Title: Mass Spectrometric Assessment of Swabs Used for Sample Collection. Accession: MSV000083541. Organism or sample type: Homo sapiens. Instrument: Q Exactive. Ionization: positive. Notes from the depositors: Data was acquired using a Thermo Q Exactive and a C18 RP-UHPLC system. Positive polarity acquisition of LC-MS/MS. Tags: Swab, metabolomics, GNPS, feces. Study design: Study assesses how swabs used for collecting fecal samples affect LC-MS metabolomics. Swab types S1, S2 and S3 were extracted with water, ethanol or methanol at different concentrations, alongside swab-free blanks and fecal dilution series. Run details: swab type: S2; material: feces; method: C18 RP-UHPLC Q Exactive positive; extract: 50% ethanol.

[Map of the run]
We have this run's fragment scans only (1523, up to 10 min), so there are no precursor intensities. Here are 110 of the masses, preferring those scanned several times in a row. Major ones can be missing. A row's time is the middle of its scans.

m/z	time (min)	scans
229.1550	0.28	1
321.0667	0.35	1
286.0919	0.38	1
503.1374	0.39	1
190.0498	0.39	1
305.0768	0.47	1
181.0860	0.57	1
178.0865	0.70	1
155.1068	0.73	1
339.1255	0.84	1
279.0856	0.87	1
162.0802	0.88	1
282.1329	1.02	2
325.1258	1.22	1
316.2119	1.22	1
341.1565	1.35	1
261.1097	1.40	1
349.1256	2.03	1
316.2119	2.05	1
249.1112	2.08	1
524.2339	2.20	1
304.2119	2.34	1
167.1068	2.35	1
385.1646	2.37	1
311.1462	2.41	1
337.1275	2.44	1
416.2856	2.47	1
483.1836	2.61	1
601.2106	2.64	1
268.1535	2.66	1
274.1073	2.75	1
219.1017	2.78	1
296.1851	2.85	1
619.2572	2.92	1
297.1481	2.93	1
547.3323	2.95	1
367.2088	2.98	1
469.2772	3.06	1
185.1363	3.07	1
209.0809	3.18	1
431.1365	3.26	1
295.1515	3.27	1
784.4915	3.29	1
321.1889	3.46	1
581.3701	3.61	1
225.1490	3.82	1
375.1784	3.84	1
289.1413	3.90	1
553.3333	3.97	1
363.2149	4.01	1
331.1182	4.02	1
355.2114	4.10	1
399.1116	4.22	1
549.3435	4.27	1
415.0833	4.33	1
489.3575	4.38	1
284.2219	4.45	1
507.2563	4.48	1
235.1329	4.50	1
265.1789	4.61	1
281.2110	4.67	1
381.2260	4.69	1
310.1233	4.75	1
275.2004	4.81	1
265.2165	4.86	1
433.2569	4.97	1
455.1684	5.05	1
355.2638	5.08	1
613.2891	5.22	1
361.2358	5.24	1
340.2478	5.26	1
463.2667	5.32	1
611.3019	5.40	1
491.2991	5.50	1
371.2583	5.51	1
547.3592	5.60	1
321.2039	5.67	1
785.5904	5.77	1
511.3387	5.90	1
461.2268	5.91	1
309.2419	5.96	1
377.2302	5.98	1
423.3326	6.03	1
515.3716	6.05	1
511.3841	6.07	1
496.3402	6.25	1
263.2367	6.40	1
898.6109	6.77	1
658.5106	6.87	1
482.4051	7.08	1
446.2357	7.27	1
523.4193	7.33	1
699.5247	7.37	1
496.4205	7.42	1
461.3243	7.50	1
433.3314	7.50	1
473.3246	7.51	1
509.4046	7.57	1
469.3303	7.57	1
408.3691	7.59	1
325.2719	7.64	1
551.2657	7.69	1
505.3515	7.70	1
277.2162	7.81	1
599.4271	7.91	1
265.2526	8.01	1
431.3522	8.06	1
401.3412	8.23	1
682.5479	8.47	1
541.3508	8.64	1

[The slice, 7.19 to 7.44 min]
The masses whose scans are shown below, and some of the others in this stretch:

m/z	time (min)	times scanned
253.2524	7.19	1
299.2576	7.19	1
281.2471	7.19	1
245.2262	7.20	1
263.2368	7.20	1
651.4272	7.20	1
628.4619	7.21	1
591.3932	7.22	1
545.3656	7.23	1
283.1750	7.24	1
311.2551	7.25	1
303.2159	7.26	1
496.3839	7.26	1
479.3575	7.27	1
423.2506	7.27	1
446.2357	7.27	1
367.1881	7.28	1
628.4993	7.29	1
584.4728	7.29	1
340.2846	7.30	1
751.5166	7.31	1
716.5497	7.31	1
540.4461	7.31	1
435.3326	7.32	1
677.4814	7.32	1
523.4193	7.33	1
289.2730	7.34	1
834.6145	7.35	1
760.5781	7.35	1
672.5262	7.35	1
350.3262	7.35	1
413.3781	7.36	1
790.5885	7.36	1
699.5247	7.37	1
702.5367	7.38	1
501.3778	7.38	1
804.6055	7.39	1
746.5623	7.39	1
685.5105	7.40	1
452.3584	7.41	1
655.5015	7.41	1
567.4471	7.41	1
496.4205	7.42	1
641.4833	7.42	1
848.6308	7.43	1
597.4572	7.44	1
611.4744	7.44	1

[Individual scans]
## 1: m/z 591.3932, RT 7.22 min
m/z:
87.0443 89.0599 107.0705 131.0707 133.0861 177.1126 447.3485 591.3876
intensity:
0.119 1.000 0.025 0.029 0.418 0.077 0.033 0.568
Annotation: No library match. Tentative formulas, best first: C31H59O8S+, score 0.73. If right, neutral C31H58O8S, [M+H]+. Fragments with one fitting formula: 133.0861 C6H13O3+, 89.0599 C4H9O2+, 87.0443 C4H7O2+.

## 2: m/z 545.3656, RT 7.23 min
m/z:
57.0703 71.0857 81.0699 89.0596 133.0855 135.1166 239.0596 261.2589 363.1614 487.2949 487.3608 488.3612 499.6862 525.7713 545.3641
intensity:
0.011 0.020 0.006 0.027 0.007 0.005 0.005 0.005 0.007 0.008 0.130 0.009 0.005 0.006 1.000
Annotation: [M+Na]+ of C27H54O9; probably CCCCCCCCCCCCCOCCOCCOCCOCCOCCOCCOCC(=O)O or a near isomer.
Peak formulas, by exact mass: 57.0703 = C4H9+; 71.0857 = C5H11+; 81.0699 = C6H9+; 89.0596 = C4H9O2+; 133.0855 = C6H13O3+; 135.1166 = C10H15+; 487.3608 = C25H52NaO7+ (C2H2O2 lost); 545.3641 = C27H54NaO9+ (precursor)

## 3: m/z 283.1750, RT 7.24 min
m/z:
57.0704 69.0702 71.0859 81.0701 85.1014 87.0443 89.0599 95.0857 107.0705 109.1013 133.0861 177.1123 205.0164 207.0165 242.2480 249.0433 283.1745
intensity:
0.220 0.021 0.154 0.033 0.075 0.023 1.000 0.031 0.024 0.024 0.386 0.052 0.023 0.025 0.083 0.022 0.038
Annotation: Likely Hexaethylene glycol, OCCOCCOCCOCCOCCOCCO (C12H26O7, [M+H]+).
Candidates for C12H26O7 [M+H]+, with the chance of each: Hexaethylene glycol, OCCOCCOCCOCCOCCOCCO, p=0.85; something else, p=0.15
Peak formulas, by exact mass: 57.0704 = C4H9+; 71.0859 = C5H11+; 85.1014 = C6H13+; 89.0599 = C4H9O2+ (piece *CCOCCO); 133.0861 = C6H13O3+ (piece *CCOCCOCCO); 177.1123 = C8H17O4+ (piece *CCOCCOCCOCCO); 283.1745 = C12H27O7+ (precursor)

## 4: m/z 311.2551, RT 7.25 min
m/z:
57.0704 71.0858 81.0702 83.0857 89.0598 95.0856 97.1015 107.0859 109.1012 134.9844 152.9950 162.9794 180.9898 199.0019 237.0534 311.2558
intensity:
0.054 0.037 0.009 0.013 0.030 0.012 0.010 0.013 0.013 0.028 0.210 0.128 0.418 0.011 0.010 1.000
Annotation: Best ion formula, uncertain: C17H36NaO3+. This ion alone may not settle the call.

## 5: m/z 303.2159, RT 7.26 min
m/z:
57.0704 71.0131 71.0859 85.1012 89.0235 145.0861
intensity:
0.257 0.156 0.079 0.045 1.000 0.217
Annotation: [M+H]+ of C16H30O5; best candidate, uncertain: dibutyl 2-butoxybutanedioate, CCCCOC(=O)CC(OCCCC)C(=O)OCCCC.
Candidates for C16H30O5 [M+H]+, with the chance of each: dibutyl 2-butoxybutanedioate, CCCCOC(=O)CC(OCCCC)C(=O)OCCCC, p=0.60; bis(2-methylpropyl) 2-(2-methylpropoxy)butanedioate, CC(C)COC(=O)CC(OCC(C)C)C(=O)OCC(C)C, p=0.09; something else, p=0.31
Peak formulas, by exact mass: 57.0704 = C4H9+; 71.0131 = C3H3O2+; 71.0859 = C5H11+; 85.1012 = C6H13+; 89.0235 = C3H5O3+; 145.0861 = C7H13O3+

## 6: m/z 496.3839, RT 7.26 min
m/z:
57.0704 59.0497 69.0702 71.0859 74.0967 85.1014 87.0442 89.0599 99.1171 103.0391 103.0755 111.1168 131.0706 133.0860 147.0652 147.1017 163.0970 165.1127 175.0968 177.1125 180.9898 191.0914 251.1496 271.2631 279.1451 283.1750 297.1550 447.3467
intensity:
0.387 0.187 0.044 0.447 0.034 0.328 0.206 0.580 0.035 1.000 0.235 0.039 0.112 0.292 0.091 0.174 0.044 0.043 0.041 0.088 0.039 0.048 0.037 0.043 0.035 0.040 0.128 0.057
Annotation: [M+NH4]+ of C25H50O8; a weak lead is CCCCCCCCCCCCCOCCOCCOCCOCCOCCOCC(=O)O or something close to it.
Peak formulas, by exact mass: 57.0704 = C4H9+; 59.0497 = C3H7O+; 69.0702 = C5H9+; 71.0859 = C5H11+; 85.1014 = C6H13+; 87.0442 = C4H7O2+; 89.0599 = C4H9O2+; 103.0391 = C4H7O3+; 103.0755 = C5H11O2+; 131.0706 = C6H11O3+; 133.0860 = C6H13O3+; 147.0652 = C6H11O4+; 147.1017 = C7H15O3+; 163.0970 = C7H15O4+; 165.1127 = C7H17O4+; 175.0968 = C8H15O4+; 177.1125 = C8H17O4+; 191.0914 = C8H15O5+; 271.2631 = C17H35O2+; 297.1550 = C12H25O8+

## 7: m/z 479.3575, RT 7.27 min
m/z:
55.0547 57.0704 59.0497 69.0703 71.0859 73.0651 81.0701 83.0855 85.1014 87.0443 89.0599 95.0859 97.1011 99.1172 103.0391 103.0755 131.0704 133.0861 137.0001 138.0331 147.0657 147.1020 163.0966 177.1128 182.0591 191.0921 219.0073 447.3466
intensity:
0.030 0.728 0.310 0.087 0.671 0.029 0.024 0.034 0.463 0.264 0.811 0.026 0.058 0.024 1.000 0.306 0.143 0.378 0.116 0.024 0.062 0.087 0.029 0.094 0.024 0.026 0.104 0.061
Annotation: Elutes with scan 6, and together they fit one molecule, C25H50O8, as [M+NH4]+ there and [M+H]+ here. So this ion is probably C25H51O8+.
Candidates for C25H50O8 [M+H]+, with the chance of each: CCCCCCCCCCCCCOCCOCCOCCOCCOCCOCC(=O)O, p=0.10; CCCCCCCCCCCCCOC(=O)COCCOCCOCCOCCOCCO (in silico), p=0.04; something else, p=0.86
Peak formulas, by exact mass: 57.0704 = C4H9+; 59.0497 = C3H7O+; 69.0703 = C5H9+; 71.0859 = C5H11+; 85.1014 = C6H13+; 87.0443 = C4H7O2+; 89.0599 = C4H9O2+; 97.1011 = C7H13+; 103.0391 = C4H7O3+; 103.0755 = C5H11O2+; 131.0704 = C6H11O3+; 133.0861 = C6H13O3+; 147.0657 = C6H11O4+; 147.1020 = C7H15O3+; 177.1128 = C8H17O4+

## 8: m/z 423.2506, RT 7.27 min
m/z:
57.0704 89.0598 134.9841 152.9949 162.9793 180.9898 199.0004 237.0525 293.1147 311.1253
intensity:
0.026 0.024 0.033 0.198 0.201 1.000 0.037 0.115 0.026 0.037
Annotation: [M+H]+ of C20H39O7P; best candidate, uncertain: dibutyl 2-dibutoxyphosphorylbutanedioate, CCCCOC(=O)CC(C(=O)OCCCC)P(=O)(OCCCC)OCCCC.
Candidates for C20H39O7P [M+H]+, with the chance of each: dibutyl 2-dibutoxyphosphorylbutanedioate, CCCCOC(=O)CC(C(=O)OCCCC)P(=O)(OCCCC)OCCCC, p=0.63; something else, p=0.37
Peak formulas, by exact mass: 152.9949 = C3H6O5P+; 162.9793 = C4H4O5P+; 180.9898 = C4H6O6P+; 237.0525 = C8H14O6P+

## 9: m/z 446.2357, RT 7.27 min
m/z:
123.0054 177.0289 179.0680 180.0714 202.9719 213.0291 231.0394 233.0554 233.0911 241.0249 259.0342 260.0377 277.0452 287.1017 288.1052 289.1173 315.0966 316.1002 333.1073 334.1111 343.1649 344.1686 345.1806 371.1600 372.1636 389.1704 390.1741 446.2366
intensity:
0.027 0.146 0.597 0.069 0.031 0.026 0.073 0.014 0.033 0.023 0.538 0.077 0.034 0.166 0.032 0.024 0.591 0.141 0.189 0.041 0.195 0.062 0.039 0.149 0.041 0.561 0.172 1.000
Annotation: Best ion formula, uncertain: C20H39NaO7P+. The selected precursor is its M+1 isotope peak.

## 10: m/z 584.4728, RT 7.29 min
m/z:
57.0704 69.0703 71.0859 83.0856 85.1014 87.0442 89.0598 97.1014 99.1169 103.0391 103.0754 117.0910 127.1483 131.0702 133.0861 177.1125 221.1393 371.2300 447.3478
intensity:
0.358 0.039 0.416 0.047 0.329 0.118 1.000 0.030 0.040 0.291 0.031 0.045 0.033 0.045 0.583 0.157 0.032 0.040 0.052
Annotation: [M+NH4]+ of C30H62O9; a weak lead is CCCCCCCCCCCCCCOCCOCCOCCOCCOCCOCCOCCOCCO or something close to it.
Peak formulas, by exact mass: 57.0704 = C4H9+; 71.0859 = C5H11+; 83.0856 = C6H11+; 85.1014 = C6H13+; 87.0442 = C4H7O2+; 89.0598 = C4H9O2+; 99.1169 = C7H15+; 103.0391 = C4H7O3+; 117.0910 = C6H13O2+; 131.0702 = C6H11O3+; 133.0861 = C6H13O3+; 177.1125 = C8H17O4+

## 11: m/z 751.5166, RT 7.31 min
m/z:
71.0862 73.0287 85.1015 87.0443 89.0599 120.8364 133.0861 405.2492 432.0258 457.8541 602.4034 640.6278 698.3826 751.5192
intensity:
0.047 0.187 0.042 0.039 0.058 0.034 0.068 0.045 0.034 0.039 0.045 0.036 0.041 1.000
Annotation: Ion C37H76NaO13+, likely [M+Na]+ of C37H76O13; structure open. This ion alone may not settle the call.
Peak formulas, by exact mass: 71.0862 = C5H11+; 73.0287 = C3H5O2+; 85.1015 = C6H13+; 87.0443 = C4H7O2+; 89.0599 = C4H9O2+; 133.0861 = C6H13O3+; 405.2492 = C20H37O8+; 751.5192 = C37H76NaO13+ (precursor)

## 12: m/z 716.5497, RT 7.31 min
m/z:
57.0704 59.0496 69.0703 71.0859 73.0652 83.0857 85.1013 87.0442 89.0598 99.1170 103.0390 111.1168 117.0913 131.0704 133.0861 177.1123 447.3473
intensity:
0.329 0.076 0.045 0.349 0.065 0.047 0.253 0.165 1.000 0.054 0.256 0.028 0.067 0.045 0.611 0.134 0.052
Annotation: [M+NH4]+ of C36H74O12; a weak lead is CCCCCCCCCCCCCCOCCOCCOCCOCCOCCOCCOCCOCCOCCOCCOCCO or something close to it.
Peak formulas, by exact mass: 57.0704 = C4H9+; 59.0496 = C3H7O+; 69.0703 = C5H9+; 71.0859 = C5H11+; 73.0652 = C4H9O+; 83.0857 = C6H11+; 85.1013 = C6H13+; 87.0442 = C4H7O2+; 89.0598 = C4H9O2+; 99.1170 = C7H15+; 103.0390 = C4H7O3+; 117.0913 = C6H13O2+; 131.0704 = C6H11O3+; 133.0861 = C6H13O3+; 177.1123 = C8H17O4+

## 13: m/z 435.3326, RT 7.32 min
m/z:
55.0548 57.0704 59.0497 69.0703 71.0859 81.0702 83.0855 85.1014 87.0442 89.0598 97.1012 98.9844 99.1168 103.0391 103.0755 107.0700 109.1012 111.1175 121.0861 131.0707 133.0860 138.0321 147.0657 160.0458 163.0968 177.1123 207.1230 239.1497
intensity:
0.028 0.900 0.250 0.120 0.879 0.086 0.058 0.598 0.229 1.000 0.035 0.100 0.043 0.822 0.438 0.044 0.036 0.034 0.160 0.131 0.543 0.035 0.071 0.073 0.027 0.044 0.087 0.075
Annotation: Ion C23H47O7+, likely [M+H]+ of C23H46O7; structure open.
Candidates for C23H46O7 [M+H]+, with the chance of each: CCCCCCCCCCCCCOC(=O)COCCOCCOCCOCCO, p=0.26; CCCCCCCCCCCCCOCCOCCOCCOCCOCC(=O)O, p=0.07; something else, p=0.67
Peak formulas, by exact mass: 57.0704 = C4H9+; 59.0497 = C3H7O+; 69.0703 = C5H9+; 71.0859 = C5H11+; 81.0702 = C6H9+; 83.0855 = C6H11+; 85.1014 = C6H13+; 87.0442 = C4H7O2+; 89.0598 = C4H9O2+; 99.1168 = C7H15+; 103.0391 = C4H7O3+; 103.0755 = C5H11O2+; 107.0700 = C4H11O3+; 121.0861 = C5H13O3+; 131.0707 = C6H11O3+; 133.0860 = C6H13O3+; 147.0657 = C6H11O4+; 177.1123 = C8H17O4+; 207.1230 = C9H19O5+; 239.1497 = C10H23O6+

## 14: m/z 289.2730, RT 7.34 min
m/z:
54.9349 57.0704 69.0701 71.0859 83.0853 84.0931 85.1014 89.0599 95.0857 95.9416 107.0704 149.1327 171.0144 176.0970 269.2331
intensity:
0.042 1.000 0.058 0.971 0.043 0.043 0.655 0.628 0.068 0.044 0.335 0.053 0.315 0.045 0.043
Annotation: Ion C17H37O3+, likely [M+H]+ of C17H36O3; structure open. Class: Organooxygen compounds.
Candidates for C17H36O3 [M+H]+, with the chance of each: 2-(2-tridecoxyethoxy)ethanol, CCCCCCCCCCCCCOCCOCCO, p=0.27; something else, p=0.73
Peak formulas, by exact mass: 57.0704 = C4H9+; 69.0701 = C5H9+; 71.0859 = C5H11+; 83.0853 = C6H11+; 85.1014 = C6H13+; 95.0857 = C7H11+; 107.0704 = C4H11O3+; 149.1327 = C11H17+

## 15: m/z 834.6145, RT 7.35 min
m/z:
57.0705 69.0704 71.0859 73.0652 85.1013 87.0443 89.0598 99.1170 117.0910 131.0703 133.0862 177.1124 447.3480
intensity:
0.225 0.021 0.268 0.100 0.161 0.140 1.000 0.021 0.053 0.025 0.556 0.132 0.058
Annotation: Ion C41H88NO15+, likely [M+NH4]+ of C41H84O15; structure open. Class: Organooxygen compounds.
Candidates for C41H84O15 [M+NH4]+, with the chance of each: CCCCCCCCCCCCCOCCOCCOCCOCCOCCOCCOCCOCCOCCOCCOCCOCCOCCOCCO, p=0.28; CC(C)CCCCCCCCCCOCCOCCOCCOCCOCCOCCOCCOCCOCCOCCOCCOCCOCCOCCO, p=0.06; something else, p=0.66
Peak formulas, by exact mass: 57.0705 = C4H9+; 71.0859 = C5H11+; 73.0652 = C4H9O+; 85.1013 = C6H13+; 87.0443 = C4H7O2+; 89.0598 = C4H9O2+; 117.0910 = C6H13O2+; 133.0862 = C6H13O3+; 177.1124 = C8H17O4+; 447.3480 = C28H47O4+

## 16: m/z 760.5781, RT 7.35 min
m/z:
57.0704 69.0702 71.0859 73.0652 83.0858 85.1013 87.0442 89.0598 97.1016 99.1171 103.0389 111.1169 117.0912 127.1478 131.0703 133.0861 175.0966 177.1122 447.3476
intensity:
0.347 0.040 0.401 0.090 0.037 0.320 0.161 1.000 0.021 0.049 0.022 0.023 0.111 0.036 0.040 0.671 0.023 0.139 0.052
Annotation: [M+NH4]+ of C38H78O13; a weak lead is CCCCCCCCCCCCCCOCCOCCOCCOCCOCCOCCOCCOCCOCCOCCOCCOCCO or something close to it.
Peak formulas, by exact mass: 57.0704 = C4H9+; 71.0859 = C5H11+; 73.0652 = C4H9O+; 85.1013 = C6H13+; 87.0442 = C4H7O2+; 89.0598 = C4H9O2+; 99.1171 = C7H15+; 117.0912 = C6H13O2+; 133.0861 = C6H13O3+; 177.1122 = C8H17O4+

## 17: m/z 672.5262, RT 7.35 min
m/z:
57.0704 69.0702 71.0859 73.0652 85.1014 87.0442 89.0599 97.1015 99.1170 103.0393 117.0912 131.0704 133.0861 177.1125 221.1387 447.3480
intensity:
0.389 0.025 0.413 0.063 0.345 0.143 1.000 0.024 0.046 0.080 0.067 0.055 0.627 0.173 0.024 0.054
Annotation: [M+NH4]+ of C34H70O11; a weak lead is CCCCCCCCCCCCCCOCCOCCOCCOCCOCCOCCOCCOCCOCCOCCO or something close to it.
Peak formulas, by exact mass: 57.0704 = C4H9+; 71.0859 = C5H11+; 73.0652 = C4H9O+; 85.1014 = C6H13+; 87.0442 = C4H7O2+; 89.0599 = C4H9O2+; 99.1170 = C7H15+; 103.0393 = C4H7O3+; 117.0912 = C6H13O2+; 131.0704 = C6H11O3+; 133.0861 = C6H13O3+; 177.1125 = C8H17O4+

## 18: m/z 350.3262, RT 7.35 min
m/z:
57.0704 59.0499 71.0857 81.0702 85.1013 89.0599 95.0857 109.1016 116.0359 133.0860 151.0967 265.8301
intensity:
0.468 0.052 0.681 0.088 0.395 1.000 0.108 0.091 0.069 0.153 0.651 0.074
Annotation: [M+NH4]+ of C19H40O4; a weak lead is 2-[2-(2-tridecoxyethoxy)ethoxy]ethanol, CCCCCCCCCCCCCOCCOCCOCCO or something close to it. Class: Organooxygen compounds.
Peak formulas, by exact mass: 57.0704 = C4H9+; 59.0499 = C3H7O+; 71.0857 = C5H11+; 81.0702 = C6H9+; 85.1013 = C6H13+; 95.0857 = C7H11+; 109.1016 = C8H13+; 151.0967 = C6H15O4+

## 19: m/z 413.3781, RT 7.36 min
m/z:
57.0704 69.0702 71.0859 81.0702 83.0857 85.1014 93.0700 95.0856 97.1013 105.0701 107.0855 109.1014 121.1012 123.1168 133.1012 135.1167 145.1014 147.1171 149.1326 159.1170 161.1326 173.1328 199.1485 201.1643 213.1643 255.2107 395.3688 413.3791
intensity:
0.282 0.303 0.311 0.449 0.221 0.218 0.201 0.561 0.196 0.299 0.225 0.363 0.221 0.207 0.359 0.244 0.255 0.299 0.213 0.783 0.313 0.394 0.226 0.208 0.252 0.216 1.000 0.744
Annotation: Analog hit: 7alpha-Hydroxycholesterol | CC(C)CCCC(C)C1CCC2C3C(O)C=C4CC(O)CCC4(C)C3CCC12C | [M+H-H2O]+ | delta +28.0313 | +C2H4. That gives C29H49O+.
Peak formulas, by exact mass: 57.0704 = C4H9+; 69.0702 = C5H9+; 71.0859 = C5H11+; 81.0702 = C6H9+; 83.0857 = C6H11+; 85.1014 = C6H13+; 93.0700 = C7H9+; 95.0856 = C7H11+; 97.1013 = C7H13+; 105.0701 = C8H9+; 107.0855 = C8H11+; 109.1014 = C8H13+; 121.1012 = C9H13+; 123.1168 = C9H15+; 133.1012 = C10H13+; 135.1167 = C10H15+; 145.1014 = C11H13+; 147.1171 = C11H15+; 149.1326 = C11H17+; 159.1170 = C12H15+; 161.1326 = C12H17+; 173.1328 = C13H17+; 199.1485 = C15H19+; 201.1643 = C15H21+; 213.1643 = C16H21+; 255.2107 = C19H27+; 395.3688 = C29H47+ (H2O lost); 413.3791 = C29H49O+ (precursor)

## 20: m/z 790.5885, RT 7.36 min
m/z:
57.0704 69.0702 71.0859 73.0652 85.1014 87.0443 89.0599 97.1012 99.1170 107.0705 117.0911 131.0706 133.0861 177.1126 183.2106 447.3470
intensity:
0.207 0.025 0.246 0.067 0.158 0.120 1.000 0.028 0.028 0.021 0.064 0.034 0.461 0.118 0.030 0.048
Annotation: Ion C39H84NO14+, likely [M+NH4]+ of C39H80O14; structure open. Class: Organooxygen compounds.
Candidates for C39H80O14 [M+NH4]+, with the chance of each: CCCCCCCCCCCCCOCCOCCOCCOCCOCCOCCOCCOCCOCCOCCOCCOCCOCCO, p=0.26; CC(C)CCCCCCCCCCOCCOCCOCCOCCOCCOCCOCCOCCOCCOCCOCCOCCOCCO, p=0.05; something else, p=0.69
Peak formulas, by exact mass: 57.0704 = C4H9+; 71.0859 = C5H11+; 73.0652 = C4H9O+; 85.1014 = C6H13+; 87.0443 = C4H7O2+; 89.0599 = C4H9O2+; 117.0911 = C6H13O2+; 133.0861 = C6H13O3+; 177.1126 = C8H17O4+

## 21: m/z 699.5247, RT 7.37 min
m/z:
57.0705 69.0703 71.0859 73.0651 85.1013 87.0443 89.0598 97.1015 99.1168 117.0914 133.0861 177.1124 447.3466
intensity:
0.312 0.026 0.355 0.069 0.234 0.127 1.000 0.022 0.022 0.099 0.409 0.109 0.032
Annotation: Elutes with scan 12, and the two masses fit one molecule, C36H74O12, as [M+NH4]+ there and [M+H]+ here. [M+H]+ of C36H74O12; a weak lead is CCCCCCCCCCCCCCOCCOCCOCCOCCOCCOCCOCCOCCOCCOCCOCCO or something close to it.
Peak formulas, by exact mass: 57.0705 = C4H9+; 71.0859 = C5H11+; 73.0651 = C4H9O+; 85.1013 = C6H13+; 87.0443 = C4H7O2+; 89.0598 = C4H9O2+; 117.0914 = C6H13O2+; 133.0861 = C6H13O3+; 177.1124 = C8H17O4+

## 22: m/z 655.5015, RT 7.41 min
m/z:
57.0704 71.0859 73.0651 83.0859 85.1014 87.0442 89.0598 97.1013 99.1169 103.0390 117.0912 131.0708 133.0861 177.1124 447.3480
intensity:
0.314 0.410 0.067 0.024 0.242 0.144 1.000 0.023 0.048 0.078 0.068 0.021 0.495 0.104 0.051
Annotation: Appears at about the same time as scan 17, and together they fit one molecule, C34H70O11, as [M+NH4]+ there and [M+H]+ here. [M+H]+ of C34H70O11; a weak lead is CCCCCCCCCCCCCCOCCOCCOCCOCCOCCOCCOCCOCCOCCOCCO or something close to it.
Peak formulas, by exact mass: 57.0704 = C4H9+; 71.0859 = C5H11+; 73.0651 = C4H9O+; 85.1014 = C6H13+; 87.0442 = C4H7O2+; 89.0598 = C4H9O2+; 99.1169 = C7H15+; 103.0390 = C4H7O3+; 117.0912 = C6H13O2+; 133.0861 = C6H13O3+; 177.1124 = C8H17O4+

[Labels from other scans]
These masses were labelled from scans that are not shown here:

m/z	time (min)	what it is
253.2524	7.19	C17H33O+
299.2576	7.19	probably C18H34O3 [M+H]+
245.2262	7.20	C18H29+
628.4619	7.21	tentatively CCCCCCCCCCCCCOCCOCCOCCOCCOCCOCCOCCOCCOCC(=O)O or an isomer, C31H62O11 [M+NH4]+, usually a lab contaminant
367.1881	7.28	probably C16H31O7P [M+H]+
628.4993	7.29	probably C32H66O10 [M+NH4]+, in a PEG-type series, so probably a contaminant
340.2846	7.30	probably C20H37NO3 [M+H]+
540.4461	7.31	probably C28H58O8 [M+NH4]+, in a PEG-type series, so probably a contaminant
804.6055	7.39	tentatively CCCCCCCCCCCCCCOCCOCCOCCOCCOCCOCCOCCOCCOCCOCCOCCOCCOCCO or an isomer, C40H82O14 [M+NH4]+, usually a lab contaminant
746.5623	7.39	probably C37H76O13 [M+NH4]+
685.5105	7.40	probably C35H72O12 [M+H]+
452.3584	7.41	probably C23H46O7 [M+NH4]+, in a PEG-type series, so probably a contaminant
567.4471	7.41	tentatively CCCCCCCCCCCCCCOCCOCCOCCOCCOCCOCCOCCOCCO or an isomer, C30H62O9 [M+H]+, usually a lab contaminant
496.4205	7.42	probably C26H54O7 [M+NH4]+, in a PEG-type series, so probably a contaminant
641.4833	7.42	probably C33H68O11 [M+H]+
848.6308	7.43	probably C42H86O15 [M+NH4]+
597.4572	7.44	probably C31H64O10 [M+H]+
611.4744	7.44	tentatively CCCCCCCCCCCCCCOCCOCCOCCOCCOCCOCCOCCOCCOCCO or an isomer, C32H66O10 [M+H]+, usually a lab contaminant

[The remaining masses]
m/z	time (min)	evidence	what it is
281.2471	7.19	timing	probably [M+H-H2O]+ of the molecule that gives 299.2576 (C18H34O3)
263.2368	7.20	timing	probably [M+H-2H2O]+ of the molecule that gives 299.2576 (C18H34O3)
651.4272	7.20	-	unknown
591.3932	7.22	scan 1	unknown
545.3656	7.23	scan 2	likely CCCCCCCCCCCCCOCCOCCOCCOCCOCCOCCOCC(=O)O or an isomer, C27H54O9 [M+Na]+, usually a lab contaminant
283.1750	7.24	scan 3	likely Hexaethylene glycol, C12H26O7 [M+H]+, usually a lab contaminant
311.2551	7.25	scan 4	tentatively C17H36NaO3+
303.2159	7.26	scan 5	tentatively dibutyl 2-butoxybutanedioate, C16H30O5 [M+H]+, usually a lab contaminant
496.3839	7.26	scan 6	tentatively CCCCCCCCCCCCCOCCOCCOCCOCCOCCOCC(=O)O or an isomer, C25H50O8 [M+NH4]+, usually a lab contaminant
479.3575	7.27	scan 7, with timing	probably [M+H]+ of the molecule that gives 496.3839 (tentatively CCCCCCCCCCCCCOCCOCCOCCOCCOCCOCC(=O)O or an isomer), usually a lab contaminant
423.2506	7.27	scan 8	tentatively dibutyl 2-dibutoxyphosphorylbutanedioate, C20H39O7P [M+H]+, usually a lab contaminant
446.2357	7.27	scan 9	perhaps an isotope peak of C20H39NaO7P+
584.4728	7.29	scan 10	tentatively CCCCCCCCCCCCCCOCCOCCOCCOCCOCCOCCOCCOCCO or an isomer, C30H62O9 [M+NH4]+, usually a lab contaminant
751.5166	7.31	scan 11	probably C37H76O13 [M+Na]+
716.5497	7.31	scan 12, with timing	probably [M+NH4]+ of the molecule that gives 699.5247 (C36H74O12), usually a lab contaminant
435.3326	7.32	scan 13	probably C23H46O7 [M+H]+
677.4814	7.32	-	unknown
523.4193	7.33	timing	probably [M+H]+ of the molecule that gives 540.4461 (C28H58O8), in a PEG-type series, so probably a contaminant
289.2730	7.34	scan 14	probably C17H36O3 [M+H]+, in a PEG-type series, so probably a contaminant
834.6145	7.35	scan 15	probably C41H84O15 [M+NH4]+
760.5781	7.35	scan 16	tentatively CCCCCCCCCCCCCCOCCOCCOCCOCCOCCOCCOCCOCCOCCOCCOCCOCCO or an isomer, C38H78O13 [M+NH4]+, usually a lab contaminant
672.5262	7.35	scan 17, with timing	probably [M+NH4]+ of the molecule that gives 655.5015 (C34H70O11), usually a lab contaminant
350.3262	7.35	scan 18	tentatively 2-[2-(2-tridecoxyethoxy)ethoxy]ethanol or an isomer, C19H40O4 [M+NH4]+, usually a lab contaminant
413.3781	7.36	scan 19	C29H49O+
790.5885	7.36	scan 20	probably C39H80O14 [M+NH4]+
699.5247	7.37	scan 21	tentatively CCCCCCCCCCCCCCOCCOCCOCCOCCOCCOCCOCCOCCOCCOCCOCCO or an isomer, C36H74O12 [M+H]+, usually a lab contaminant
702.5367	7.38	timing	probably [M+NH4]+ of the molecule that gives 685.5105 (C35H72O12)
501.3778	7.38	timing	probably [M+Na]+ of the molecule that gives 496.4205 (C26H54O7), in a PEG-type series, so probably a contaminant
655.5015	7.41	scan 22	tentatively CCCCCCCCCCCCCCOCCOCCOCCOCCOCCOCCOCCOCCOCCOCCO or an isomer, C34H70O11 [M+H]+, usually a lab contaminant

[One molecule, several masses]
- At 7.19 min, 3 masses probably come from one molecule, C18H34O3: 299.2576 [M+H]+, 281.2471 [M+H-H2O]+ and 263.2368 [M+H-2H2O]+.
- At 7.26 min, 2 masses probably come from one molecule, tentatively CCCCCCCCCCCCCOCCOCCOCCOCCOCCOCC(=O)O or an isomer (C25H50O8), usually a lab contaminant: 496.3839 [M+NH4]+ and 479.3575 [M+H]+.
- At 7.31 min, 2 masses probably come from one molecule, C28H58O8, in a PEG-type series, so probably a contaminant: 540.4461 [M+NH4]+ and 523.4193 [M+H]+.
- At 7.37 min, 2 masses probably come from one molecule, tentatively CCCCCCCCCCCCCCOCCOCCOCCOCCOCCOCCOCCOCCOCCOCCOCCO or an isomer (C36H74O12), usually a lab contaminant: 699.5247 [M+H]+ and 716.5497 [M+NH4]+.
- At 7.40 min, 2 masses probably come from one molecule, C35H72O12: 685.5105 [M+H]+ and 702.5367 [M+NH4]+.
- At 7.41 min, 2 masses probably come from one molecule, tentatively CCCCCCCCCCCCCCOCCOCCOCCOCCOCCOCCOCCOCCOCCOCCO or an isomer (C34H70O11), usually a lab contaminant: 655.5015 [M+H]+ and 672.5262 [M+NH4]+.
- At 7.42 min, 2 masses probably come from one molecule, C26H54O7, in a PEG-type series, so probably a contaminant: 496.4205 [M+NH4]+ and 501.3778 [M+Na]+.